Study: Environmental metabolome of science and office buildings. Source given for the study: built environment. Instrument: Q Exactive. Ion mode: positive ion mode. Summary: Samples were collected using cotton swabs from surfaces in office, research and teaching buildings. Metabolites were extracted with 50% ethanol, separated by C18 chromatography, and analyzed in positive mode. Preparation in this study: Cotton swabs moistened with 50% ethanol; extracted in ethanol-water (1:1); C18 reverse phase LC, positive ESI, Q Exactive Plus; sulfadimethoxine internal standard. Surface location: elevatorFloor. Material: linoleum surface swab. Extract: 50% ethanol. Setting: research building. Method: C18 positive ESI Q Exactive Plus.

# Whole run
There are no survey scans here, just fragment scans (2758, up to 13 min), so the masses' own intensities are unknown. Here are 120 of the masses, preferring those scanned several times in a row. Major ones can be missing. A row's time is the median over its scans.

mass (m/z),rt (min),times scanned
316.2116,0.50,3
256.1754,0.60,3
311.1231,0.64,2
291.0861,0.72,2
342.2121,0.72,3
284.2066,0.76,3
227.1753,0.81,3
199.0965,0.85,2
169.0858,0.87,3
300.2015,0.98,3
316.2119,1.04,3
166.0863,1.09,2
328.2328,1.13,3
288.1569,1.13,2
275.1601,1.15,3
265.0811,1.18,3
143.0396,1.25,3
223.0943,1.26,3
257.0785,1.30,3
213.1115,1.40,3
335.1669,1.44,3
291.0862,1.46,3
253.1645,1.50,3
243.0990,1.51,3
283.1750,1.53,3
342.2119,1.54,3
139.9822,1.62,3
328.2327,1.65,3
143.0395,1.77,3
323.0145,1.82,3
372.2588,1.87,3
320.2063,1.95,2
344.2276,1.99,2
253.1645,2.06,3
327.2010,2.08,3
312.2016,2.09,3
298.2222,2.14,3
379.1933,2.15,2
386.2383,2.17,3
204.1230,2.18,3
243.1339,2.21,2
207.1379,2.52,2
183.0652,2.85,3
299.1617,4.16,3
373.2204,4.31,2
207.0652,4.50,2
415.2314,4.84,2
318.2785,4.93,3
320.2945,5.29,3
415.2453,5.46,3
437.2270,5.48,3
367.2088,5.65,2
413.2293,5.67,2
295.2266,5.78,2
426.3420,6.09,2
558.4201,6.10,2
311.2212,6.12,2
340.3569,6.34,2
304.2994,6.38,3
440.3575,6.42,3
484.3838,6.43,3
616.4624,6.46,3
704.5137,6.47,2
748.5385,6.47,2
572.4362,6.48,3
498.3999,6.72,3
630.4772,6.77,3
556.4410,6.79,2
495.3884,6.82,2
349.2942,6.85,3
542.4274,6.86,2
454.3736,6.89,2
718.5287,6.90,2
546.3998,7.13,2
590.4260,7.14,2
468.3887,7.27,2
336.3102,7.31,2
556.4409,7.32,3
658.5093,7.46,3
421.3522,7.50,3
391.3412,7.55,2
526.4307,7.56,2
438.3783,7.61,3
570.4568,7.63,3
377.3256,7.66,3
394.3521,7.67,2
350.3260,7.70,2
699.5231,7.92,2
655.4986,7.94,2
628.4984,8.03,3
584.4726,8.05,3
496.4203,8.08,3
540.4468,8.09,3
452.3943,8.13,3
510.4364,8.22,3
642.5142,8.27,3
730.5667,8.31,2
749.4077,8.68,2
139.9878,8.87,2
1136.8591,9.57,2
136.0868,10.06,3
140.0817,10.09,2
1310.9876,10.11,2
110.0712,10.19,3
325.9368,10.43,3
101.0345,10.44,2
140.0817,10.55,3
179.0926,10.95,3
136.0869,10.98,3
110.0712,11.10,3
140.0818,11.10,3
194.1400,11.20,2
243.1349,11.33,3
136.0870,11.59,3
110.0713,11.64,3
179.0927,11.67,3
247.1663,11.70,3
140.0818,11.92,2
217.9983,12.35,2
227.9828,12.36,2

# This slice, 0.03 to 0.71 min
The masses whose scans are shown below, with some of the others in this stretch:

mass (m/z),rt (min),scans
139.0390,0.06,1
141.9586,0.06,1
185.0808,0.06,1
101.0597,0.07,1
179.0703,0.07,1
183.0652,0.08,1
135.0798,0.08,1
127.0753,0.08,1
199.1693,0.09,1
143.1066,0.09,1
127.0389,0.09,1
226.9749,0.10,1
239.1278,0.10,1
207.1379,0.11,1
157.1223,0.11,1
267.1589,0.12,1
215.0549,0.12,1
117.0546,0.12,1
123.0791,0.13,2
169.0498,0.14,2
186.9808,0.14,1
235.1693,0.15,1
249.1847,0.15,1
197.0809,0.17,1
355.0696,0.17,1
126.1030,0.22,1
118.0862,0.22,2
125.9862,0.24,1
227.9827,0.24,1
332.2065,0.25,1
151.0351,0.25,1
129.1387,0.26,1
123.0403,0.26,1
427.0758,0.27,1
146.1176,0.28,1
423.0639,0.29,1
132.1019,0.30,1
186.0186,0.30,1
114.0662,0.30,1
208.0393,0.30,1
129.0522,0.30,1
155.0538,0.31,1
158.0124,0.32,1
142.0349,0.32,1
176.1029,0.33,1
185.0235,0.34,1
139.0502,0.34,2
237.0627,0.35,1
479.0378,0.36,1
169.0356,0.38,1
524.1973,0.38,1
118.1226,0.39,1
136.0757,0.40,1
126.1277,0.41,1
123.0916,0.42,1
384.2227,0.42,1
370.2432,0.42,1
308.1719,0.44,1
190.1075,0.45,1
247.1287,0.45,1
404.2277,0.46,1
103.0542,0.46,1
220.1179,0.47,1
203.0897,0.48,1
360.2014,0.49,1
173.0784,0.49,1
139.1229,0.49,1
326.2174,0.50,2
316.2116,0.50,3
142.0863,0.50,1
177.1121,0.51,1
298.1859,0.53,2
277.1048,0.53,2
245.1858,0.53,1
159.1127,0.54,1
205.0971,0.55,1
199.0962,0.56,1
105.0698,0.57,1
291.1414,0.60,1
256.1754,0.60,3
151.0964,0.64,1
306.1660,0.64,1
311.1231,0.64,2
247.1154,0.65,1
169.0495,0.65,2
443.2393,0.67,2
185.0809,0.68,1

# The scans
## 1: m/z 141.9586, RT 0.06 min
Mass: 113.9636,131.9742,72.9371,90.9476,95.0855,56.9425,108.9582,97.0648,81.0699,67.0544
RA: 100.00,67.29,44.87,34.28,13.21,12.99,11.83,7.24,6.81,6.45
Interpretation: Reads as inorganic or metal-containing ion. Confidence 0.80.

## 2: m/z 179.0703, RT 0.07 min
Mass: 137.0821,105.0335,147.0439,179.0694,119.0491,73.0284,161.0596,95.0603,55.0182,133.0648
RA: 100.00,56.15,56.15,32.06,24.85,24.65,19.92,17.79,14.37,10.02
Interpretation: Composition C10H11O3+; not identified further. Confidence 1.00.
Fragment ions:
m/z 179.0694 C10H11O3+ (precursor)
m/z 161.0596 C10H9O2+ loss of H2O
m/z 147.0439 C9H7O2+ loss of CH4O
m/z 133.0648 C9H9O+ loss of CH2O2
m/z 119.0491 C8H7O+ loss of C2H4O2
m/z 105.0335 C7H5O+ loss of C3H6O2
m/z 73.0284 C3H5O2+
m/z 55.0182 C3H3O+

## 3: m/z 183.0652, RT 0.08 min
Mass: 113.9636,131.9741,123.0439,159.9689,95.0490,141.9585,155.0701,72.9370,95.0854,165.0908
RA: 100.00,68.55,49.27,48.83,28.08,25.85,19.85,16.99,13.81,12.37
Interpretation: C9H11O4+; most likely C9H10O4 as [M+H]+. No structure assigned. Much of the strong signal is not assigned to this ion.

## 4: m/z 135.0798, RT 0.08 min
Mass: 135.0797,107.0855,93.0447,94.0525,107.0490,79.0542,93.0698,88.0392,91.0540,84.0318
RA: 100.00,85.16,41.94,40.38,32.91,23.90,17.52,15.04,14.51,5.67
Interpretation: Tentative composition C9H11O+. This scan alone may not settle the call. Confidence 0.81.
Fragment ions:
m/z 135.0797 C9H11O+ (precursor)
m/z 107.0855 C8H11+ loss of CO
m/z 107.0490 C7H7O+ loss of C2H4
m/z 93.0698 C7H9+ loss of C2H2O
m/z 91.0540 C7H7+ loss of C2H4O
m/z 79.0542 C6H7+ loss of C3H4O

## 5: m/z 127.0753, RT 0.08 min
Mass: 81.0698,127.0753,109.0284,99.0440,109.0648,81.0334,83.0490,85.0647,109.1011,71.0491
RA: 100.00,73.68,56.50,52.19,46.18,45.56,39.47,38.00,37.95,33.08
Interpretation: C7H11O2+; most likely C7H10O2 as [M+H]+. No structure assigned. Confidence 0.81.
Fragment ions:
m/z 127.0753 C7H11O2+ (precursor)
m/z 109.0648 C7H9O+ loss of H2O
m/z 99.0440 C5H7O2+ loss of C2H4
m/z 85.0647 C5H9O+ loss of C2H2O
m/z 83.0490 C5H7O+ loss of C2H4O
m/z 81.0698 C6H9+ loss of CH2O2
m/z 81.0334 C5H5O+ loss of C2H6O
m/z 71.0491 C4H7O+ loss of C3H4O

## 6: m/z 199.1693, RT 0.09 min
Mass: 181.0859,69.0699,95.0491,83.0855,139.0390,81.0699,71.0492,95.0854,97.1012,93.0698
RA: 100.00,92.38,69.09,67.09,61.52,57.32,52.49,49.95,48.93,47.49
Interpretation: C12H23O2+; most likely C12H22O2 as [M+H]+. No structure assigned. Confidence 0.85.
Fragment ions:
m/z 97.1012 C7H13+
m/z 95.0854 C7H11+
m/z 95.0491 C6H7O+
m/z 93.0698 C7H9+
m/z 83.0855 C6H11+
m/z 81.0699 C6H9+
m/z 71.0492 C4H7O+
m/z 69.0699 C5H9+
Ranked candidates for C12H22O2 [M+H]+:
5-Dodecanolide, CCCCCCCC1CCCC(=O)O1 0.14
3Z-Decenyl acetate, CCCCCCC=CCCOC(C)=O 0.04
something else 0.82

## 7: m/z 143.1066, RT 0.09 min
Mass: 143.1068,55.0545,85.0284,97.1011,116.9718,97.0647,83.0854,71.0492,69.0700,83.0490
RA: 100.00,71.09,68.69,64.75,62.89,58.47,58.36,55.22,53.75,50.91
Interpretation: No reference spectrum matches. No confident formula. Neutral losses: CH2O2 to 97.1011, C2H6O to 97.0647, C2H4O2 to 83.0854. Small ions: 97.1011 C7H13+, 97.0647 C6H9O+, 85.0284 C4H5O2+, 83.0854 C6H11+, 83.0490 C5H7O+, 71.0492 C4H7O+, 69.0700 C5H9+, 55.0545 C4H7+.

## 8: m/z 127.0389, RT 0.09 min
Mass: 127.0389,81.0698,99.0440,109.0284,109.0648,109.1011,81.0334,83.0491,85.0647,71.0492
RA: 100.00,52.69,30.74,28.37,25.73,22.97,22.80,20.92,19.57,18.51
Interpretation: Composition C6H7O3+; not identified further. Confidence 1.00.
Fragment ions:
m/z 127.0389 C6H7O3+ (precursor)
m/z 109.0284 C6H5O2+ loss of H2O
m/z 99.0440 C5H7O2+ loss of CO
m/z 83.0491 C5H7O+ loss of CO2
m/z 81.0334 C5H5O+ loss of CH2O2
m/z 71.0492 C4H7O+ loss of C2O2

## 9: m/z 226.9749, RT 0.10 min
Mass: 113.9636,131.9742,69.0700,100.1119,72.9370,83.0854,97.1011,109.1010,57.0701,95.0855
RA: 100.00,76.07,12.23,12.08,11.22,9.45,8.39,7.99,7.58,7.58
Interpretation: Probably not a sample metabolite as such: iron adduct ion, FeC6H7N2O4+. Confidence 0.68.

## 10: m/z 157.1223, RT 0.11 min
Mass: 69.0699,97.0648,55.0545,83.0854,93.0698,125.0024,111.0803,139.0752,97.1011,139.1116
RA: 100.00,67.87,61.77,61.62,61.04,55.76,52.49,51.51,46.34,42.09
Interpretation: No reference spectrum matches. No confident formula. Neutral losses: H2O to 139.1116, C2H6O to 111.0803, C2H4O2 to 97.1011. Small ions: 139.1116 C9H15O+, 111.0803 C7H11O+, 97.1011 C7H13+, 97.0648 C6H9O+, 83.0854 C6H11+, 69.0699 C5H9+, 55.0545 C4H7+.

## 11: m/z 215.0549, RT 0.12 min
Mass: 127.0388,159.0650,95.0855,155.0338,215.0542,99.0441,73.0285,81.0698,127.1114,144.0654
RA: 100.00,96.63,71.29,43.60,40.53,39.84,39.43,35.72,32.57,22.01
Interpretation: C9H11O6+; most likely C9H10O6 as [M+H]+. No structure assigned. Confidence 0.75.
Fragment ions:
m/z 215.0542 C9H11O6+ (precursor)
m/z 159.0650 C7H11O4+ loss of C2O2
m/z 155.0338 C7H7O4+ loss of C2H4O2
m/z 127.0388 C6H7O3+ loss of C3H4O3
m/z 99.0441 C5H7O2+
m/z 81.0698 C6H9+
m/z 73.0285 C3H5O2+

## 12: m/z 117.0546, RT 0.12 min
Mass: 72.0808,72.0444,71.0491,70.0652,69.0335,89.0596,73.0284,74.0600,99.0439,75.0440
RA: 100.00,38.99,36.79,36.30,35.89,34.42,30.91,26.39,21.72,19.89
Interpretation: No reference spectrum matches. No confident formula. Neutral losses: H2O to 99.0439, CO to 89.0596, C2H2O to 75.0440, CH2O2 to 71.0491. Small ions: 99.0439 C5H7O2+, 89.0596 C4H9O2+, 75.0440 C3H7O2+, 73.0284 C3H5O2+, 72.0444 C3H6NO+, 71.0491 C4H7O+, 69.0335 C4H5O+.

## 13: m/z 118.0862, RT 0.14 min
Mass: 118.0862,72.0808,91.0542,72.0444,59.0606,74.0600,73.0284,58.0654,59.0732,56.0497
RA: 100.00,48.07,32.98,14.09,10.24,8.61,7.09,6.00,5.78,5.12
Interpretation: Composition C5H12NO2+; not identified further. Confidence 1.00.
Fragment ions:
m/z 118.0862 C5H12NO2+ (precursor)
m/z 74.0600 C3H8NO+ loss of C2H4O
m/z 73.0284 C3H5O2+ loss of C2H7N
m/z 72.0808 C4H10N+ loss of CH2O2
m/z 72.0444 C3H6NO+ loss of C2H6O
m/z 58.0654 C3H8N+ loss of C2H4O2
m/z 56.0497 C3H6N+ loss of C2H6O2

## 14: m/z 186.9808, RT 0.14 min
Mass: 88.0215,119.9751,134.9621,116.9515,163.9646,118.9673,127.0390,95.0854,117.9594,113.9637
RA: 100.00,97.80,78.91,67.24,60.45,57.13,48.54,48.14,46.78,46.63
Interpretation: Reads as inorganic or metal-containing ion. This scan alone may not settle the call. Confidence 0.78.

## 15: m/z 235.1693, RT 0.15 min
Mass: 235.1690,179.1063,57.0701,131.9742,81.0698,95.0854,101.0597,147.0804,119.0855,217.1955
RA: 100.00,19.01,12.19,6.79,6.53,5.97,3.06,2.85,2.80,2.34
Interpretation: C15H23O2+; most likely C15H22O2 as [M+H]+. No structure assigned. Confidence 0.85.
Fragment ions:
m/z 235.1690 C15H23O2+ (precursor)
m/z 179.1063 C11H15O2+ loss of C4H8
m/z 147.0804 C10H11O+ loss of C5H12O
m/z 119.0855 C9H11+
m/z 101.0597 C5H9O2+
m/z 95.0854 C7H11+
m/z 81.0698 C6H9+
m/z 57.0701 C4H9+
Ranked candidates for C15H22O2 [M+H]+:
3,5-Ditert-butyl-4-hydroxybenzaldehyde, CC(C)(C)c1cc(C=O)cc(C(C)(C)C)c1O 0.27
3,5-Di-tert-butylsalicylaldehyde, CC(C)(C)c1cc(C=O)c(O)c(C(C)(C)C)c1 0.10
something else 0.63

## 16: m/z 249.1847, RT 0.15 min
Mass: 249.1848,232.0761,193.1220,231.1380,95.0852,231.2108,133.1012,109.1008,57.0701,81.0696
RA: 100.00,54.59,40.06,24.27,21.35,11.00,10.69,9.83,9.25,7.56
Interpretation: C16H25O2+; most likely C16H24O2 as [M+H]+. No structure assigned. Confidence 0.77.
Fragment ions:
m/z 249.1848 C16H25O2+ (precursor)
m/z 193.1220 C12H17O2+ loss of C4H8
m/z 109.1008 C8H13+
m/z 95.0852 C7H11+
m/z 81.0696 C6H9+
m/z 57.0701 C4H9+

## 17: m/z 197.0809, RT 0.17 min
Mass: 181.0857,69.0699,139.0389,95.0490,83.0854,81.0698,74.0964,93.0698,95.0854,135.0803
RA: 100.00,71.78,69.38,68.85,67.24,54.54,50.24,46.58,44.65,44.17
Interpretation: Composition C10H13O4+; not identified further. Confidence 1.00.
Fragment ions:
m/z 139.0389 C7H7O3+ loss of C3H6O
m/z 135.0803 C9H11O+ loss of CH2O3
m/z 95.0854 C7H11+
m/z 95.0490 C6H7O+
m/z 93.0698 C7H9+
m/z 83.0854 C6H11+
m/z 81.0698 C6H9+
m/z 69.0699 C5H9+
Ranked candidates for C10H12O4 [M+H]+:
Cantharidin, CC12C(=O)OC(=O)C1(C)C1CCC2O1 0.15
bis(prop-2-enyl) (Z)-but-2-enedioate, C=CCOC(=O)C=CC(=O)OCC=C 0.04
something else 0.81

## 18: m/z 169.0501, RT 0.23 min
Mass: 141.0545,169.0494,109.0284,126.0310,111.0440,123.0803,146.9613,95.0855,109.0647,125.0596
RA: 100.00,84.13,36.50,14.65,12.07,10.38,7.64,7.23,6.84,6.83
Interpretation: C8H9O4+; most likely C8H8O4 as [M+H]+. No structure assigned. Confidence 0.81.
Fragment ions:
m/z 169.0494 C8H9O4+ (precursor)
m/z 141.0545 C7H9O3+ loss of CO
m/z 126.0310 C6H6O3+•
m/z 125.0596 C7H9O2+ loss of CO2
m/z 111.0440 C6H7O2+ loss of C2H2O2
m/z 109.0284 C6H5O2+ loss of C2H4O2

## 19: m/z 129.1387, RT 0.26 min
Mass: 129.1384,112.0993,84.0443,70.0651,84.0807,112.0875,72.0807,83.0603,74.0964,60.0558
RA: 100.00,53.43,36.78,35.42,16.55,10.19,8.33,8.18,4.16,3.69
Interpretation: C7H17N2+; most likely C7H16N2 as [M+H]+. No structure assigned.

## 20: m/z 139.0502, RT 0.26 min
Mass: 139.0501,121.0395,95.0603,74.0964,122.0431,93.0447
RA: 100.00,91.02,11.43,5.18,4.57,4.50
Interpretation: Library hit: Urocanic acid; C6H6N2O2; [M+H]+; O=C(O)C=Cc1c[nH]cn1. Belongs to Organoheterocyclic compounds / Azoles.
Fragment ions:
m/z 139.0501 C6H7N2O2+ (precursor)
m/z 121.0395 C6H5N2O+ loss of H2O
m/z 95.0603 C5H7N2+ loss of CO2
m/z 93.0447 C5H5N2+ loss of CH2O2

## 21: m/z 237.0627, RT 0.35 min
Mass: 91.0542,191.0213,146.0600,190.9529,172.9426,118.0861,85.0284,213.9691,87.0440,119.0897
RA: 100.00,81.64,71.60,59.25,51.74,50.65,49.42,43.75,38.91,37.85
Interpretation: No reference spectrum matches. No confident formula. Neutral losses: C2H6O to 191.0213. Small ions: 118.0861 C5H12NO2+, 91.0542 C7H7+, 87.0440 C4H7O2+, 85.0284 C4H5O2+.

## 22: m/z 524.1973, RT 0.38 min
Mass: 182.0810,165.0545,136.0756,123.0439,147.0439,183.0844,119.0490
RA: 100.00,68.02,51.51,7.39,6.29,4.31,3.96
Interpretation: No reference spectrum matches. No confident formula. Small ions: 136.0756 C8H10NO+, 123.0439 C7H7O2+.

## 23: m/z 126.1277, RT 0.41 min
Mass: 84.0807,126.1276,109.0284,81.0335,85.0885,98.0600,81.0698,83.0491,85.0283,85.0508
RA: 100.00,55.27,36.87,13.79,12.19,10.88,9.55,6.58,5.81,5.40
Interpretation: C8H16N+; most likely C8H16N as [M]+. No structure assigned. Confidence 0.82.
Fragment ions:
m/z 126.1276 C8H16N+ (precursor)
m/z 84.0807 C5H10N+ loss of C3H6
m/z 81.0698 C6H9+ loss of C2H7N
Ranked candidates for C8H16N [M]+:
dimethyl-bis(prop-2-enyl)azanium, C=CC[N+](C)(C)CC=C 0.15
something else 0.85

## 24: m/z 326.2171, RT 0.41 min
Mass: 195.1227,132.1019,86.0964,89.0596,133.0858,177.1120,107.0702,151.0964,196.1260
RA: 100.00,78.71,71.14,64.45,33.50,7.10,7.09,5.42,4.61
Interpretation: Composition C14H32NO7+; not identified further. Another ion of the same compound would help confirm this. Confidence 0.97.
Fragment ions:
m/z 195.1227 C8H19O5+
m/z 177.1120 C8H17O4+
m/z 151.0964 C6H15O4+
m/z 132.1019 C6H14NO2+
m/z 107.0702 C4H11O3+
m/z 89.0596 C4H9O2+
m/z 86.0964 C5H12N+

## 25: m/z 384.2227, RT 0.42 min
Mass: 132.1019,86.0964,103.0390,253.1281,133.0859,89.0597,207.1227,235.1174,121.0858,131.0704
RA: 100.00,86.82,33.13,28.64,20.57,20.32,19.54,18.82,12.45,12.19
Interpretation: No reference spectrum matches. Ranked ion formulas (unconfirmed): C16H34NO9+, score 0.70. If C16H34NO9+: peaks explained: 253.1281 C10H21O7+, 235.1174 C10H19O6+, 207.1227 C9H19O5+, 131.0704 C6H11O3+, 121.0858 C5H13O3+, 103.0390 C4H7O3+, 89.0597 C4H9O2+.

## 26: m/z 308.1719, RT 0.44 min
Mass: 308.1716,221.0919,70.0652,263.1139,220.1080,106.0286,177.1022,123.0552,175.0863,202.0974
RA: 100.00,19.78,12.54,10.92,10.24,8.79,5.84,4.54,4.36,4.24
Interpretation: Tentative composition C14H22N5O3+. Confidence 0.53.
Fragment ions:
m/z 308.1716 C14H22N5O3+ (precursor)
m/z 263.1139 C12H15N4O3+ loss of C2H7N
m/z 221.0919 C11H13N2O3+ loss of C3H9N3
m/z 220.1080 C11H14N3O2+ loss of C3H8N2O
m/z 202.0974 C11H12N3O+
m/z 177.1022 C10H13N2O+
m/z 175.0863 C10H11N2O+
m/z 123.0552 C6H7N2O+
m/z 106.0286 C6H4NO+
m/z 70.0652 C4H8N+

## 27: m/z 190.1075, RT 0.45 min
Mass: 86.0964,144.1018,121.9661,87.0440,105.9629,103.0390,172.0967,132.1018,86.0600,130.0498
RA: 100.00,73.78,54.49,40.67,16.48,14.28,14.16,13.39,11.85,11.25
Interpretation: Composition C8H16NO4+; not identified further. Confidence 1.00. Likely class: Carboxylic acids and derivatives.
Fragment ions:
m/z 172.0967 C8H14NO3+ loss of H2O
m/z 144.1018 C7H14NO2+ loss of CH2O2
m/z 132.1018 C6H14NO2+ loss of C2H2O2
m/z 130.0498 C5H8NO3+ loss of C3H8O
m/z 103.0390 C4H7O3+ loss of C4H9NO
m/z 87.0440 C4H7O2+
m/z 86.0964 C5H12N+
m/z 86.0600 C4H8NO+

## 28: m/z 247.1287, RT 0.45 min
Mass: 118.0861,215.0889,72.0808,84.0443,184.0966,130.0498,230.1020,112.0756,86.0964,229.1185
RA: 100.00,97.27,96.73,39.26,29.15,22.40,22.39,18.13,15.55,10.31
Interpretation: C10H19N2O5+; most likely C10H18N2O5 as [M+H]+. No structure assigned. Confidence 0.98. Likely class: Carboxylic acids and derivatives.
Fragment ions:
m/z 230.1020 C10H16NO5+ loss of NH3
m/z 229.1185 C10H17N2O4+ loss of H2O
m/z 184.0966 C9H14NO3+ loss of CH5NO2
m/z 130.0498 C5H8NO3+
m/z 118.0861 C5H12NO2+
m/z 112.0756 C6H10NO+
m/z 86.0964 C5H12N+
m/z 84.0443 C4H6NO+
m/z 72.0808 C4H10N+
Ranked candidates for C10H18N2O5 [M+H]+:
gamma-glutamylvaline, CC(C)C(NC(=O)CCC(N)C(=O)O)C(=O)O 0.34
2-amino-5-[[(1S)-1-carboxybutyl]amino]-5-oxopentanoic acid, CCCC(NC(=O)CCC(N)C(=O)O)C(=O)O 0.10
H-glu-val-oh, CC(C)C(NC(=O)C(N)CCC(=O)O)C(=O)O 0.03
something else 0.53

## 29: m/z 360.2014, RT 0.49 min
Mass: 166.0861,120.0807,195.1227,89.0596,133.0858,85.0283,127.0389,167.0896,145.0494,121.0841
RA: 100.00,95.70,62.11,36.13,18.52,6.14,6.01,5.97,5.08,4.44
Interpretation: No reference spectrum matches. Ranked ion formulas (unconfirmed): C17H30NO7+, score 0.78. If C17H30NO7+: peaks explained: 195.1227 C8H19O5+, 166.0861 C9H12NO2+, 145.0494 C6H9O4+, 127.0389 C6H7O3+, 89.0596 C4H9O2+, 85.0283 C4H5O2+.

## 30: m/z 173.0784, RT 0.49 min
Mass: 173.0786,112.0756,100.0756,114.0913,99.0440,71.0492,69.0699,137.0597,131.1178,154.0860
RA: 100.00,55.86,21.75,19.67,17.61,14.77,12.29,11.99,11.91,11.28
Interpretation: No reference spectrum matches. No confident formula. Small ions: 100.0756 C5H10NO+, 99.0440 C5H7O2+.

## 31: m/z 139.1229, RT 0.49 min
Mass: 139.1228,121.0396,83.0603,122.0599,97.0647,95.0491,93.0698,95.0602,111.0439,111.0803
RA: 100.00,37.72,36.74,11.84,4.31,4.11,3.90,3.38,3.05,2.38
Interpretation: Tentative composition C8H15N2+.

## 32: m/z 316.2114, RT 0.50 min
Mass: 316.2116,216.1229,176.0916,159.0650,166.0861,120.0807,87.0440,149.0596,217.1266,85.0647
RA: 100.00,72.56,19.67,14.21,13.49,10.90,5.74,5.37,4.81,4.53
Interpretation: Tentatively COC(=O)CCC(=O)OCCN1C(C)(C)CC(O)CC1(C)C (C16H29NO5, [M+H]+). Confidence 0.62.
Fragment ions:
m/z 316.2116 C16H30NO5+ (precursor)
m/z 216.1229 C10H18NO4+
m/z 176.0916 C7H14NO4+
m/z 166.0861 C9H12NO2+
m/z 159.0650 C7H11O4+
m/z 149.0596 C9H9O2+
m/z 120.0807 C8H10N+
m/z 87.0440 C4H7O2+
m/z 85.0647 C5H9O+
Ranked candidates for C16H29NO5 [M+H]+:
COC(=O)CCC(=O)OCCN1C(C)(C)CC(O)CC1(C)C 0.62
C=C(CC(=O)OC)OOCCN1C(C)(C)CC(O)CC1(C)C 0.06
COC(=O)CCC(=O)OCCN1C(C)(C)CCC(O)C1(C)C 0.03
something else 0.29

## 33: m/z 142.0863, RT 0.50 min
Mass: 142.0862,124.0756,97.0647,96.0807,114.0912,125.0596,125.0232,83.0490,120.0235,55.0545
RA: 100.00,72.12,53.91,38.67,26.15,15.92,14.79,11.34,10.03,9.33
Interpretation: Composition C7H12NO2+; not identified further. Confidence 1.00.
Fragment ions:
m/z 142.0862 C7H12NO2+ (precursor)
m/z 125.0596 C7H9O2+ loss of NH3
m/z 124.0756 C7H10NO+ loss of H2O
m/z 114.0912 C6H12NO+ loss of CO
m/z 97.0647 C6H9O+ loss of CH3NO
m/z 96.0807 C6H10N+ loss of CH2O2
m/z 83.0490 C5H7O+ loss of C2H5NO
m/z 55.0545 C4H7+ loss of C3H5NO2

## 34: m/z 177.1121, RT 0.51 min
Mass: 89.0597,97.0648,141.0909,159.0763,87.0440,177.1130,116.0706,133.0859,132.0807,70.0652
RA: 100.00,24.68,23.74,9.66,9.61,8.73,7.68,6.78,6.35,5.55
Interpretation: Composition C8H17O4+; not identified further. Confidence 1.00.
Fragment ions:
m/z 177.1130 C8H17O4+ (precursor)
m/z 141.0909 C8H13O2+ loss of 2 H2O
m/z 97.0648 C6H9O+
m/z 89.0597 C4H9O2+ loss of C4H8O2
m/z 87.0440 C4H7O2+ loss of C4H10O2

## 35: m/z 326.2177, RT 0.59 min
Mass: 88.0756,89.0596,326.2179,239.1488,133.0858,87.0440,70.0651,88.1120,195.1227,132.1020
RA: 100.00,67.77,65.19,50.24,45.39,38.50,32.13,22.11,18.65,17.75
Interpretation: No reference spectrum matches. Ranked ion formulas (unconfirmed): C14H32NO7+, score 0.40. Small ions: 132.1020 C6H14NO2+, 89.0596 C4H9O2+, 88.1120 C5H14N+, 88.0756 C4H10NO+, 87.0440 C4H7O2+, 70.0651 C4H8N+.

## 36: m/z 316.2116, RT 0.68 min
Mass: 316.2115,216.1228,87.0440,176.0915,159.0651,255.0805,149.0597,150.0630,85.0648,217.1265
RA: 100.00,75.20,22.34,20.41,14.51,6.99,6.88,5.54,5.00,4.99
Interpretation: C16H30NO5+; most likely C16H29NO5 as [M+H]+. No structure assigned. Confidence 0.95.
Fragment ions:
m/z 316.2115 C16H30NO5+ (precursor)
m/z 216.1228 C10H18NO4+
m/z 176.0915 C7H14NO4+
m/z 159.0651 C7H11O4+
m/z 149.0597 C9H9O2+
m/z 87.0440 C4H7O2+
m/z 85.0648 C5H9O+
Ranked candidates for C16H29NO5 [M+H]+:
COC(=O)CCC(=O)OCCN1C(C)(C)CC(O)CC1(C)C 0.49
C=C(CC(=O)OC)OOCCN1C(C)(C)CC(O)CC1(C)C 0.06
COC(=O)CCC(=O)OCCN1C(C)(C)CCC(O)C1(C)C 0.03
something else 0.42

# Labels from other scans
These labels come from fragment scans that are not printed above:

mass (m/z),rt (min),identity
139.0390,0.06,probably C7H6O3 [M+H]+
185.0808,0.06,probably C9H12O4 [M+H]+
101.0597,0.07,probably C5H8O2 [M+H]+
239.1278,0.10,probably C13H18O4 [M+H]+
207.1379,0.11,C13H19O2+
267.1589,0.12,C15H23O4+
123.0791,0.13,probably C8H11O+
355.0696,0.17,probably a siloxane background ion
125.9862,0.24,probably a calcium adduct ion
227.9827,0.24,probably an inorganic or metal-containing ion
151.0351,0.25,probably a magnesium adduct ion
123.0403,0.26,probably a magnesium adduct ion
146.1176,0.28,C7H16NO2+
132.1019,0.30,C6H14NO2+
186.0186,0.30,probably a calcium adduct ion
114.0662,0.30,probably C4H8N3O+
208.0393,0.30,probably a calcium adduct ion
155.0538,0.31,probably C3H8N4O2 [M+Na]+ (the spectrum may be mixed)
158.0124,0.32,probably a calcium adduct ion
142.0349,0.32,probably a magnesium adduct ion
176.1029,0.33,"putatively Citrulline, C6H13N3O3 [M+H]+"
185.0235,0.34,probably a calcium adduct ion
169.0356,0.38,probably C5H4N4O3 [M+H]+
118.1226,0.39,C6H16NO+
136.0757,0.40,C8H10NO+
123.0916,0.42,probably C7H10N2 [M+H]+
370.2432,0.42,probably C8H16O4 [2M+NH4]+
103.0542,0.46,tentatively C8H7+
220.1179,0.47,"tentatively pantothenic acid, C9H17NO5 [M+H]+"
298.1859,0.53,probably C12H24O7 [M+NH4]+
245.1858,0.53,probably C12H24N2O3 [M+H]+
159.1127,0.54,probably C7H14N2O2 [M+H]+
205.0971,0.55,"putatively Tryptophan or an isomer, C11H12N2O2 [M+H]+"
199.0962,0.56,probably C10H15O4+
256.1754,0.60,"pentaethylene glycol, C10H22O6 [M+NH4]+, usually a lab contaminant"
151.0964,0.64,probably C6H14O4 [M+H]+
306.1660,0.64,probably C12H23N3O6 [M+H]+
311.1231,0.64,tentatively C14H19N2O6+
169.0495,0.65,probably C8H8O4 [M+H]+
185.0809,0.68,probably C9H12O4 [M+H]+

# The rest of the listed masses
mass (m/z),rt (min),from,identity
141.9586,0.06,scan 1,probably an inorganic or metal-containing ion
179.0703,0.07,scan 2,C10H11O3+
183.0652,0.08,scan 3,probably C9H10O4 [M+H]+ (the spectrum may be mixed)
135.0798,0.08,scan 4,tentatively C9H11O+
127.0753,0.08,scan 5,probably C7H10O2 [M+H]+
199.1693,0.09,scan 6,probably C12H22O2 [M+H]+
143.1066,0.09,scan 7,unlabelled
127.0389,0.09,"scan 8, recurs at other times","C6H7O3+ (perhaps background, or a peak's tail)"
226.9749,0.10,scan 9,probably an iron adduct ion
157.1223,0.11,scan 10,unlabelled
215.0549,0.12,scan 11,probably C9H10O6 [M+H]+
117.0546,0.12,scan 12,unlabelled
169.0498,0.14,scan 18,probably C8H8O4 [M+H]+
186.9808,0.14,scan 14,probably an inorganic or metal-containing ion
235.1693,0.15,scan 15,probably C15H22O2 [M+H]+
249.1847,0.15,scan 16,probably C16H24O2 [M+H]+
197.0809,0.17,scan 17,C10H13O4+
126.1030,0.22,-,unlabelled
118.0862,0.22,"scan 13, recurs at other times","C5H12NO2+ (perhaps background, or a peak's tail)"
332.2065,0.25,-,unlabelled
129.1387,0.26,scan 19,probably C7H16N2 [M+H]+
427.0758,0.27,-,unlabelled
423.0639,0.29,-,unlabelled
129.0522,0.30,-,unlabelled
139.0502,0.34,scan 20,"putatively Urocanic acid, C6H6N2O2 [M+H]+"
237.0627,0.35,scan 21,unlabelled
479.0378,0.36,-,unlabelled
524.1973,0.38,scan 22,unlabelled
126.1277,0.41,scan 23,probably C8H16N [M]+
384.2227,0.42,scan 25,unlabelled
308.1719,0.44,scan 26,tentatively C14H22N5O3+
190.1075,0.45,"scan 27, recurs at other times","C8H16NO4+ (perhaps background, or a peak's tail)"
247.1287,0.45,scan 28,probably C10H18N2O5 [M+H]+
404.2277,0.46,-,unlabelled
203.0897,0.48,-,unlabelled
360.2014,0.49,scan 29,unlabelled
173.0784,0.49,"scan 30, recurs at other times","unlabelled (perhaps background, or a peak's tail)"
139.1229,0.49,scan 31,tentatively C8H15N2+
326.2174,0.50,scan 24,probably C14H32NO7+
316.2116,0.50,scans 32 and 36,"tentatively COC(=O)CCC(=O)OCCN1C(C)(C)CC(O)CC1(C)C, C16H29NO5 [M+H]+, usually a lab contaminant"
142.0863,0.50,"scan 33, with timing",probably [M+H-NH3]+ of the molecule that gives 159.1127 (C7H14N2O2)
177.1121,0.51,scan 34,C8H17O4+
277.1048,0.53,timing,"probably [M+K]+ of the molecule that gives 256.1754 (pentaethylene glycol), usually a lab contaminant"
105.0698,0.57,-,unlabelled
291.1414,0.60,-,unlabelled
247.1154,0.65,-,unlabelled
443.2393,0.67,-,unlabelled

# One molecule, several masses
- At 0.54 min, 2 masses probably come from one molecule, C7H14N2O2: 159.1127 [M+H]+ and 142.0863 [M+H-NH3]+.
- At 0.60 min, 2 masses probably come from one molecule, pentaethylene glycol (C10H22O6), usually a lab contaminant: 256.1754 [M+NH4]+ and 277.1048 [M+K]+.